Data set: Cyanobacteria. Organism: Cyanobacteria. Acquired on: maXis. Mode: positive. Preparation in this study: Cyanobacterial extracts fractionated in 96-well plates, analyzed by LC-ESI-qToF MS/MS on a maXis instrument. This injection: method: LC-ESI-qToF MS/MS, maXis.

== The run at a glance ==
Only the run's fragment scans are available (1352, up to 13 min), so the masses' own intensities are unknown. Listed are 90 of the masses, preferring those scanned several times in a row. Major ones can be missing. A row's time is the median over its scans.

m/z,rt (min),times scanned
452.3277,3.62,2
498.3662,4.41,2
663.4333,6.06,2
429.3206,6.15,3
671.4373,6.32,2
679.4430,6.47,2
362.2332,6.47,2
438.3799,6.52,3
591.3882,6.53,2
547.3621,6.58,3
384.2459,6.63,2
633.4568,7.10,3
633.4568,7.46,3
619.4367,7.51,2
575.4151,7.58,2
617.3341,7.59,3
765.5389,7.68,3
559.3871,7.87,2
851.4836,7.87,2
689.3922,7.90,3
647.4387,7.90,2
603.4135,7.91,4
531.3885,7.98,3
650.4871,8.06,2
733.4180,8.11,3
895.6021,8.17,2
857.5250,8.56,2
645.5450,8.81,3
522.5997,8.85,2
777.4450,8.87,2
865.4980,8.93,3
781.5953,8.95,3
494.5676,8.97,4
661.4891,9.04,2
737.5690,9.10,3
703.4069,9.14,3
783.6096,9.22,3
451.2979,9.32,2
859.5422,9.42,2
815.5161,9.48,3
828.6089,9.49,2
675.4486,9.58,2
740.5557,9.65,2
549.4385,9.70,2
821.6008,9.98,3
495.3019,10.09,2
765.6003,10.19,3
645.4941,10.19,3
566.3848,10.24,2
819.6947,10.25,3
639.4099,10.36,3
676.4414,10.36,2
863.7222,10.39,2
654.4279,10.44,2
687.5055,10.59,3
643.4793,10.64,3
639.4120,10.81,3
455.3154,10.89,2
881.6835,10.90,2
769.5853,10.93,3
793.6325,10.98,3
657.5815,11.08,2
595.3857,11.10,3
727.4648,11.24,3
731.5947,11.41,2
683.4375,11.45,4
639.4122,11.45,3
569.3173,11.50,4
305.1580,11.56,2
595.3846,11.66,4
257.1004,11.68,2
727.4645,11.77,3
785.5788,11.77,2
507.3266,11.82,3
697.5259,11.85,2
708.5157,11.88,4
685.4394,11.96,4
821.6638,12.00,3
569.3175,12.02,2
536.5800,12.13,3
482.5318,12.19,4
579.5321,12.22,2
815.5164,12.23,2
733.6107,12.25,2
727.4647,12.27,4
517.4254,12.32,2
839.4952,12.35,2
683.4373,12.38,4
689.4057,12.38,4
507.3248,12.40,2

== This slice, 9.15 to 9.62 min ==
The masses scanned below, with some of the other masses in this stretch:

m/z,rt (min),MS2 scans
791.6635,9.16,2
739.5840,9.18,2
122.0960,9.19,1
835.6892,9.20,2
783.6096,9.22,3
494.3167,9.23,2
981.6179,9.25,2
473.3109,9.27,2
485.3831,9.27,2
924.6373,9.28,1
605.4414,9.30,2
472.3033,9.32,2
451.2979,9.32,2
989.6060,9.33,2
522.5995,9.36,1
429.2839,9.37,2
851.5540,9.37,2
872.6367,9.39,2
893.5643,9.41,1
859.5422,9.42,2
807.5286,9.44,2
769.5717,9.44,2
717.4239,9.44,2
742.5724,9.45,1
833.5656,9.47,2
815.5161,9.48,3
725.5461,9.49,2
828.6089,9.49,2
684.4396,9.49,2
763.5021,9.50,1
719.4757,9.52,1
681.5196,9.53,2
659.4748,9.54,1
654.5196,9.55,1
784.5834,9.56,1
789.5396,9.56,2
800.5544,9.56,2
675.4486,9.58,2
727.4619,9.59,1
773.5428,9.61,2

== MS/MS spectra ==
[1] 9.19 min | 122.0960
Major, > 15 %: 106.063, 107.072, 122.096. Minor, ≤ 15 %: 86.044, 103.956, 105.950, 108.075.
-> Ion formula probably C8H12N+. This scan alone may not settle the call.

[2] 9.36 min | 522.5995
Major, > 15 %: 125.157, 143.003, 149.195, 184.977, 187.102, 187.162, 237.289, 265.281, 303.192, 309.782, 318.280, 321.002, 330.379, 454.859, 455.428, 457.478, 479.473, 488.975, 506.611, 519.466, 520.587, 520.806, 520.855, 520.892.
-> Ion formula probably C36H76N+. This scan alone may not settle the call.

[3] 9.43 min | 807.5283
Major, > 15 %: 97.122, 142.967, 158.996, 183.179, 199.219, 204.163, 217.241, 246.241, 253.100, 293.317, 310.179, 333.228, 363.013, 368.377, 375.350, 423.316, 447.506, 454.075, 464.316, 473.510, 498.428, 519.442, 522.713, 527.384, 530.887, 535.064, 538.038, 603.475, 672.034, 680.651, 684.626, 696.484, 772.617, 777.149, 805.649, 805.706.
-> Ion formula probably C44H81KO8P+. This ion alone may not settle the call.

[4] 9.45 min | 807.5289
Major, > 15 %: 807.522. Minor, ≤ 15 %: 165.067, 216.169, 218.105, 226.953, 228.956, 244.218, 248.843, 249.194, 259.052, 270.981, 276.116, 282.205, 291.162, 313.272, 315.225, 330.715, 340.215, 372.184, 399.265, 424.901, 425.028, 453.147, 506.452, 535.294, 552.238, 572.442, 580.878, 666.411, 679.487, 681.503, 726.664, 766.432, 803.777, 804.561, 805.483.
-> Ion formula probably C44H81KO8P+. This ion alone may not settle the call.

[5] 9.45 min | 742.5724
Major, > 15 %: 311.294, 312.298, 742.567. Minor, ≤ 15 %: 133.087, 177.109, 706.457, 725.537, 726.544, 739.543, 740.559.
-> Tentatively CCCCCCCCCCCCCCCCCC(=O)OCCOCCOCCOCCOCCOCCOCCOCCOCCOCCO or a related isomer (C38H76O12, [M+NH4]+). Estimated probability 0.66.
Fragment ions: 311.294 C20H39O2+ | 725.537 C38H77O12+ loss of NH3 | 726.544 C37H76NO12+ loss of CH4 | 742.567 C38H80NO12+ precursor

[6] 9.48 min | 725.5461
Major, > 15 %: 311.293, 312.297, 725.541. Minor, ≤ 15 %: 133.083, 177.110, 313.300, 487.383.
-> Appears at about the same time as scan 5, and the two masses fit one molecule, C38H76O12, as [M+NH4]+ there and [M+H]+ here. So this ion is probably C38H77O12+.
Fragment ions: 177.110 C8H17O4+ | 311.293 C20H39O2+ | 725.541 C38H77O12+ precursor

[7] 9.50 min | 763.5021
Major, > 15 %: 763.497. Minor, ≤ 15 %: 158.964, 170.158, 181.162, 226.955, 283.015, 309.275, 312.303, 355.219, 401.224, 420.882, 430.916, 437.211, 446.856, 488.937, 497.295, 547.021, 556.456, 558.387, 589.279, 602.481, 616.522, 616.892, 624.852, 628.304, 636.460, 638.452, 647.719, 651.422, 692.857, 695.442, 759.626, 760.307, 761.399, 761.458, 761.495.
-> Appears at about the same time as scan 5, and together they fit one molecule, C38H76O12, as [M+NH4]+ there and [M+K]+ here. So this ion is probably C38H76KO12+.

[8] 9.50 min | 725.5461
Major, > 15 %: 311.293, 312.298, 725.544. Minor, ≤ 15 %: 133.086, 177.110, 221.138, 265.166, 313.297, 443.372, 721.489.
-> Elutes with scan 5, and together they fit one molecule, C38H76O12, as [M+NH4]+ there and [M+H]+ here. Tentatively CCCCCCCCCCCCCCCCCC(=O)OCCOCCOCCOCCOCCOCCOCCOCCOCCOCCO or a related isomer (C38H76O12, [M+H]+). Estimated probability 0.54.
Fragment ions: 177.110 C8H17O4+ | 221.138 C10H21O5+ | 311.293 C20H39O2+ | 443.372 C26H51O5+ | 725.544 C38H77O12+ precursor

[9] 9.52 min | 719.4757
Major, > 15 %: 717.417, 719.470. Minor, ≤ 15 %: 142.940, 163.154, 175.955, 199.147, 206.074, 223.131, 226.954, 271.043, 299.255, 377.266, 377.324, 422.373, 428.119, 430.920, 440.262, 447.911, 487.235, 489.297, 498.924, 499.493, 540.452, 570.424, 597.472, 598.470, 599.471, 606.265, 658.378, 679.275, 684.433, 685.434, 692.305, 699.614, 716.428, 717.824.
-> Ion formula probably C36H72KO11+. This ion alone may not settle the call.

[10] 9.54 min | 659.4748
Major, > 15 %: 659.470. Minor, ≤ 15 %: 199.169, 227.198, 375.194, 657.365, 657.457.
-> Tentatively CCCCCCCCCCCCCCCCCC(=O)OCCOCCOCCOCCOCCOCCOCCOCCO or a related isomer (C34H68O10, [M+Na]+). This ion alone may not settle the call. Estimated probability 0.69.
Fragment ions: 199.169 C12H23O2+ | 227.198 C14H27O2+ | 659.470 C34H68NaO10+ precursor

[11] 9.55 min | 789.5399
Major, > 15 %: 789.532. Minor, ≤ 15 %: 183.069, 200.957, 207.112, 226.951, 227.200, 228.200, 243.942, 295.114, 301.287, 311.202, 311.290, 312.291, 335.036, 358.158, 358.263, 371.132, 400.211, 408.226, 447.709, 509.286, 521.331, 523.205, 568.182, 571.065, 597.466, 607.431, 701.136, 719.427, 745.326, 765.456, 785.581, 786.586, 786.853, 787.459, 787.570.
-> Ion formula probably C40H78NaO13+. This ion alone may not settle the call.

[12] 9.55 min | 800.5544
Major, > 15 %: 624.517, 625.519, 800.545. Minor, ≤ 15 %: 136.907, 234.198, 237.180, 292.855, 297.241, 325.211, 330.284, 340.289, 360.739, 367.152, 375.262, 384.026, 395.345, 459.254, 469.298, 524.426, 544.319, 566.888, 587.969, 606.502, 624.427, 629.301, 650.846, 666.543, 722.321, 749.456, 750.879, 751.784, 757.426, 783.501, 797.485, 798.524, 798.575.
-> Ion formula probably C43H78NO12+. This ion alone may not settle the call. Estimated probability 0.65.
Fragment ions: 297.241 C18H33O3+ | 459.254 C23H39O9+ | 469.298 C22H45O10+ | 524.426 C31H58NO5+ | 624.427 C31H62NO11+ | 624.517 C37H70NO6+ | 625.519 C41H69O4+ | 800.545 C43H78NO12+ precursor

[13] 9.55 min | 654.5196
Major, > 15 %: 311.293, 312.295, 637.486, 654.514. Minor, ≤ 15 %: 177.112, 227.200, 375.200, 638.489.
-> Comes out with scan 10, and the two masses fit one molecule, C34H68O10, as [M+Na]+ there and [M+NH4]+ here. Tentatively CCCCCCCCCCCCCCCCCC(=O)OCCOCCOCCOCCOCCOCCOCCOCCO or a related isomer (C34H68O10, [M+NH4]+). Estimated probability 0.70.
Fragment ions: 311.293 C20H39O2+ | 637.486 C34H69O10+ loss of NH3 | 654.514 C34H72NO10+ precursor

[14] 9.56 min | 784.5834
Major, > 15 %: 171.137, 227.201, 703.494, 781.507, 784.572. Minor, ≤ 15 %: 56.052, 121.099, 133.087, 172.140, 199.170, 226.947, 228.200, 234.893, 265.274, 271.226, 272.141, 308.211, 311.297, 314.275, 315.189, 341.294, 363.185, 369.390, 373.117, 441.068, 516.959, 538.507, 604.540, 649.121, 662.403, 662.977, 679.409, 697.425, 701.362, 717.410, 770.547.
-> Tentatively CCCCCCCCCCCC(=O)OCCOCCOCCOCCOCCOCCOCCOCCOCCOCCOC(=O)CCCCCCC or a related isomer (C40H78O13, [M+NH4]+). This scan alone may not settle the call. Estimated probability 0.51.
Fragment ions: 121.099 C9H13+ | 133.087 C6H13O3+ | 171.137 C10H19O2+ | 199.170 C12H23O2+ | 227.201 C14H27O2+ | 271.226 C16H31O3+ | 272.141 C20H18N+ | 311.297 C20H39O2+ | 703.494 C38H71O11+ | 784.572 C40H82NO13+ precursor

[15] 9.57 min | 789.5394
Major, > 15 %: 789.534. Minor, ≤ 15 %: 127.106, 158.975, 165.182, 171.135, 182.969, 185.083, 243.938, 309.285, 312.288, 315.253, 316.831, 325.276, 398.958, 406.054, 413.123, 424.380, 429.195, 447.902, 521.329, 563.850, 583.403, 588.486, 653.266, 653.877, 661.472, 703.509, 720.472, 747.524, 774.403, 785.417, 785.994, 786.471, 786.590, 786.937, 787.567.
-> Comes out with scan 14, and together they fit one molecule, C40H78O13, as [M+NH4]+ there and [M+Na]+ here. So this ion is probably C40H78NaO13+.

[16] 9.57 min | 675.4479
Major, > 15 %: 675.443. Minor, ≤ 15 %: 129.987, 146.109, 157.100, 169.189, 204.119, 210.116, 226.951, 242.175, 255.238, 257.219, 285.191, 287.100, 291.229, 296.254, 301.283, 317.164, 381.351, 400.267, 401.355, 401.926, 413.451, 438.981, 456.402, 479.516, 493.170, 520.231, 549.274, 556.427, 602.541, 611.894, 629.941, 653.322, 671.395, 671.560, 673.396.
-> Comes out with scan 10, and together they fit one molecule, C34H68O10, as [M+Na]+ there and [M+K]+ here. So this ion is probably C34H68KO10+.

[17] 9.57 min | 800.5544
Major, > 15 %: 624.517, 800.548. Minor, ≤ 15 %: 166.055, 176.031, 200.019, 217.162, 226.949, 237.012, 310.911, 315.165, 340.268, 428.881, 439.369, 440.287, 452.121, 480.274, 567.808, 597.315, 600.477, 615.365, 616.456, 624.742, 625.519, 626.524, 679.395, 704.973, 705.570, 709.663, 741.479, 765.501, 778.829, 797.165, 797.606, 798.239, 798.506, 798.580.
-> Ion formula probably C43H78NO12+. This ion alone may not settle the call.

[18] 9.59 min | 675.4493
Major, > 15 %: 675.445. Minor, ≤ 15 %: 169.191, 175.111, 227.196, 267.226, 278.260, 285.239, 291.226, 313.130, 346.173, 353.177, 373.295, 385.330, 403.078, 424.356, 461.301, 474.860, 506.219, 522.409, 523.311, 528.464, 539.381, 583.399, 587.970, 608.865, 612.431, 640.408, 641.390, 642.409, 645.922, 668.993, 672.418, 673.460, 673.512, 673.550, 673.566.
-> Elutes with scan 10, and together they fit one molecule, C34H68O10, as [M+Na]+ there and [M+K]+ here. That would make the ion C34H68KO10+.

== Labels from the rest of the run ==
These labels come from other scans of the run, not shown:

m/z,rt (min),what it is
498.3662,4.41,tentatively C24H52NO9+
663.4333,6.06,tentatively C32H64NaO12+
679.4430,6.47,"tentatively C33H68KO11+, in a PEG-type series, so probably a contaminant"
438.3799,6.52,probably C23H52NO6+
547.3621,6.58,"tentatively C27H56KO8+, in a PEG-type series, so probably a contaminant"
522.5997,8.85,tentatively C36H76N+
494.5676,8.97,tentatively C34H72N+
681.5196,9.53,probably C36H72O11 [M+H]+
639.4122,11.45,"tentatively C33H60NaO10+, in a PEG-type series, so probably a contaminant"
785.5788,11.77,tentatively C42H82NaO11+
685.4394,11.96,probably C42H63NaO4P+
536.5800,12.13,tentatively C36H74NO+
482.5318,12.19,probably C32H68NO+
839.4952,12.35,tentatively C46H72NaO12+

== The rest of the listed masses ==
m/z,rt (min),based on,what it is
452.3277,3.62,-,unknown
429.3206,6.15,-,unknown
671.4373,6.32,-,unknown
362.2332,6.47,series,"probably an ethoxylated polymer, in a series 44.026 Da apart in neutral mass"
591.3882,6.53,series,"probably an ethoxylated polymer, in a series 44.026 Da apart in neutral mass"
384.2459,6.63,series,"probably an ethoxylated polymer, in a series 44.026 Da apart in neutral mass"
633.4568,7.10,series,"probably an ethoxylated polymer, in a series 44.026 Da apart in neutral mass"
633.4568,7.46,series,"probably an ethoxylated polymer, in a series 44.026 Da apart in neutral mass"
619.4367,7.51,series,"probably an ethoxylated polymer, in a series 44.026 Da apart in neutral mass"
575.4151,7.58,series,"probably an ethoxylated polymer, in a series 44.026 Da apart in neutral mass"
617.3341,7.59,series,"probably an ethoxylated polymer, in a series 44.026 Da apart in neutral mass"
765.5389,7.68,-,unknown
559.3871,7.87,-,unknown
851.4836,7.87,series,"probably an ethoxylated polymer, in a series 44.026 Da apart in neutral mass"
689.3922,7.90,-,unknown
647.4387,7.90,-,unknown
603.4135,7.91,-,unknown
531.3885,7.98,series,"probably an ethoxylated polymer, in a series 44.026 Da apart in neutral mass"
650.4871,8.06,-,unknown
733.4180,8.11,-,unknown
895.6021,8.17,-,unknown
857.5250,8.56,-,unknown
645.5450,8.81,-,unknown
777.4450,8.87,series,"probably an ethoxylated polymer, in a series 44.026 Da apart in neutral mass"
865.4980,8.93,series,"probably an ethoxylated polymer, in a series 44.026 Da apart in neutral mass"
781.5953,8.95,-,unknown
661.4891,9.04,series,"probably an ethoxylated polymer, in a series 44.026 Da apart in neutral mass"
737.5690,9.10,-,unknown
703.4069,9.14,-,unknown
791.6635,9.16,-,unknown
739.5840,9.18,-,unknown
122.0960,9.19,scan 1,tentatively C8H12N+
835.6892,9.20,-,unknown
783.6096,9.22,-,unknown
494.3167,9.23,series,"probably an ethoxylated polymer, in a series 44.026 Da apart in neutral mass"
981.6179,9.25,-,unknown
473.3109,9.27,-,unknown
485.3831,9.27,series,"probably an ethoxylated polymer, in a series 44.026 Da apart in neutral mass"
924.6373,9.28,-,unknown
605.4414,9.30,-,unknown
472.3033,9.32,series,"probably an ethoxylated polymer, in a series 44.026 Da apart in neutral mass"
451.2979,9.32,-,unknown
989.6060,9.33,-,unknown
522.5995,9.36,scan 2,tentatively C36H76N+
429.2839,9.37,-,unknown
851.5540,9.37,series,"probably an ethoxylated polymer, in a series 44.026 Da apart in neutral mass"
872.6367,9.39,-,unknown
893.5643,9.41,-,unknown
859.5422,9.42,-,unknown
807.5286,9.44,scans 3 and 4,"tentatively C44H81KO8P+, in a PEG-type series, so probably a contaminant"
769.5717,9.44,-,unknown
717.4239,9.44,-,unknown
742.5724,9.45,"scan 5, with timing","probably [M+NH4]+ of the molecule that gives 725.5461 (C38H76O12), usually a lab contaminant"
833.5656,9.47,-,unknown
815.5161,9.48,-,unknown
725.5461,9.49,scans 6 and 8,"tentatively CCCCCCCCCCCCCCCCCC(=O)OCCOCCOCCOCCOCCOCCOCCOCCOCCOCCO or an isomer, C38H76O12 [M+H]+, usually a lab contaminant"
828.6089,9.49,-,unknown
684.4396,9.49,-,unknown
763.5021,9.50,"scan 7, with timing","probably [M+K]+ of the molecule that gives 725.5461 (C38H76O12), usually a lab contaminant"
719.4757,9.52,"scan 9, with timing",probably [M+K]+ of the molecule that gives 681.5196 (C36H72O11)
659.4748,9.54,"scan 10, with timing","probably [M+Na]+ of the molecule that gives 654.5196 (C34H68O10), usually a lab contaminant"
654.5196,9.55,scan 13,"tentatively CCCCCCCCCCCCCCCCCC(=O)OCCOCCOCCOCCOCCOCCOCCOCCO or an isomer, C34H68O10 [M+NH4]+, usually a lab contaminant"
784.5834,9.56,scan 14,"tentatively CCCCCCCCCCCC(=O)OCCOCCOCCOCCOCCOCCOCCOCCOCCOCCOC(=O)CCCCCCC or an isomer, C40H78O13 [M+NH4]+, usually a lab contaminant"
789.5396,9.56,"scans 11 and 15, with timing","probably [M+Na]+ of the molecule that gives 784.5834 (C40H78O13), usually a lab contaminant"
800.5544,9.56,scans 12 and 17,tentatively C43H78NO12+
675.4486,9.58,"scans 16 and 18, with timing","probably [M+K]+ of the molecule that gives 654.5196 (C34H68O10), usually a lab contaminant"
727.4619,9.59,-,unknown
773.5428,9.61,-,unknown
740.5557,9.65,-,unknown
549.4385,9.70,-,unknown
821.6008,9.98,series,"probably an ethoxylated polymer, in a series 44.026 Da apart in neutral mass"
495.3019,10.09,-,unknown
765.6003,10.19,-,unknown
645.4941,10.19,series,"probably an ethoxylated polymer, in a series 44.026 Da apart in neutral mass"
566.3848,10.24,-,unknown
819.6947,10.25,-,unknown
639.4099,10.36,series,"probably an ethoxylated polymer, in a series 44.026 Da apart in neutral mass"
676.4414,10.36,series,"probably an ethoxylated polymer, in a series 44.026 Da apart in neutral mass"
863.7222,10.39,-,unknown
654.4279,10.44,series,"probably an ethoxylated polymer, in a series 44.026 Da apart in neutral mass"
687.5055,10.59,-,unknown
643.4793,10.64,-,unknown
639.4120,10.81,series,"probably an ethoxylated polymer, in a series 44.026 Da apart in neutral mass"
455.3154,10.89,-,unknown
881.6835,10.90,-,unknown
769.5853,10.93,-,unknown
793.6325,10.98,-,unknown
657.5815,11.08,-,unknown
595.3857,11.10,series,"probably an ethoxylated polymer, in a series 44.026 Da apart in neutral mass"
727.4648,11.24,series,"probably an ethoxylated polymer, in a series 44.026 Da apart in neutral mass"
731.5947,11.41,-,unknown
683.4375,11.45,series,"probably an ethoxylated polymer, in a series 44.026 Da apart in neutral mass"
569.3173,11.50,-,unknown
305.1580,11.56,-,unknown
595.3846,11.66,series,"probably an ethoxylated polymer, in a series 44.026 Da apart in neutral mass"
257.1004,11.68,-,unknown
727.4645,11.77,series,"probably an ethoxylated polymer, in a series 44.026 Da apart in neutral mass"
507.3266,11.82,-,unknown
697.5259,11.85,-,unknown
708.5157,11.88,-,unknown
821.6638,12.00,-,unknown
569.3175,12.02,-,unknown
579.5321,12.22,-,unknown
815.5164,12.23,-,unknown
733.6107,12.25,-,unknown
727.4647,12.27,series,"probably an ethoxylated polymer, in a series 44.026 Da apart in neutral mass"
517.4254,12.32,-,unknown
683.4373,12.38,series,"probably an ethoxylated polymer, in a series 44.026 Da apart in neutral mass"
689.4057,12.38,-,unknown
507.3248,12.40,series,"probably an ethoxylated polymer, in a series 44.026 Da apart in neutral mass"

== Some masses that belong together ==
- At 9.49 min, 3 masses probably come from one molecule, tentatively CCCCCCCCCCCCCCCCCC(=O)OCCOCCOCCOCCOCCOCCOCCOCCOCCOCCO or an isomer (C38H76O12), usually a lab contaminant: 725.5461 [M+H]+, 742.5724 [M+NH4]+ and 763.5021 [M+K]+.
- At 9.53 min, 2 masses probably come from one molecule, C36H72O11: 681.5196 [M+H]+ and 719.4757 [M+K]+.
- At 9.55 min, 3 masses probably come from one molecule, tentatively CCCCCCCCCCCCCCCCCC(=O)OCCOCCOCCOCCOCCOCCOCCOCCO or an isomer (C34H68O10), usually a lab contaminant: 654.5196 [M+NH4]+, 659.4748 [M+Na]+ and 675.4486 [M+K]+.
- At 9.56 min, 2 masses probably come from one molecule, tentatively CCCCCCCCCCCC(=O)OCCOCCOCCOCCOCCOCCOCCOCCOCCOCCOC(=O)CCCCCCC or an isomer (C40H78O13), usually a lab contaminant: 784.5834 [M+NH4]+ and 789.5396 [M+Na]+.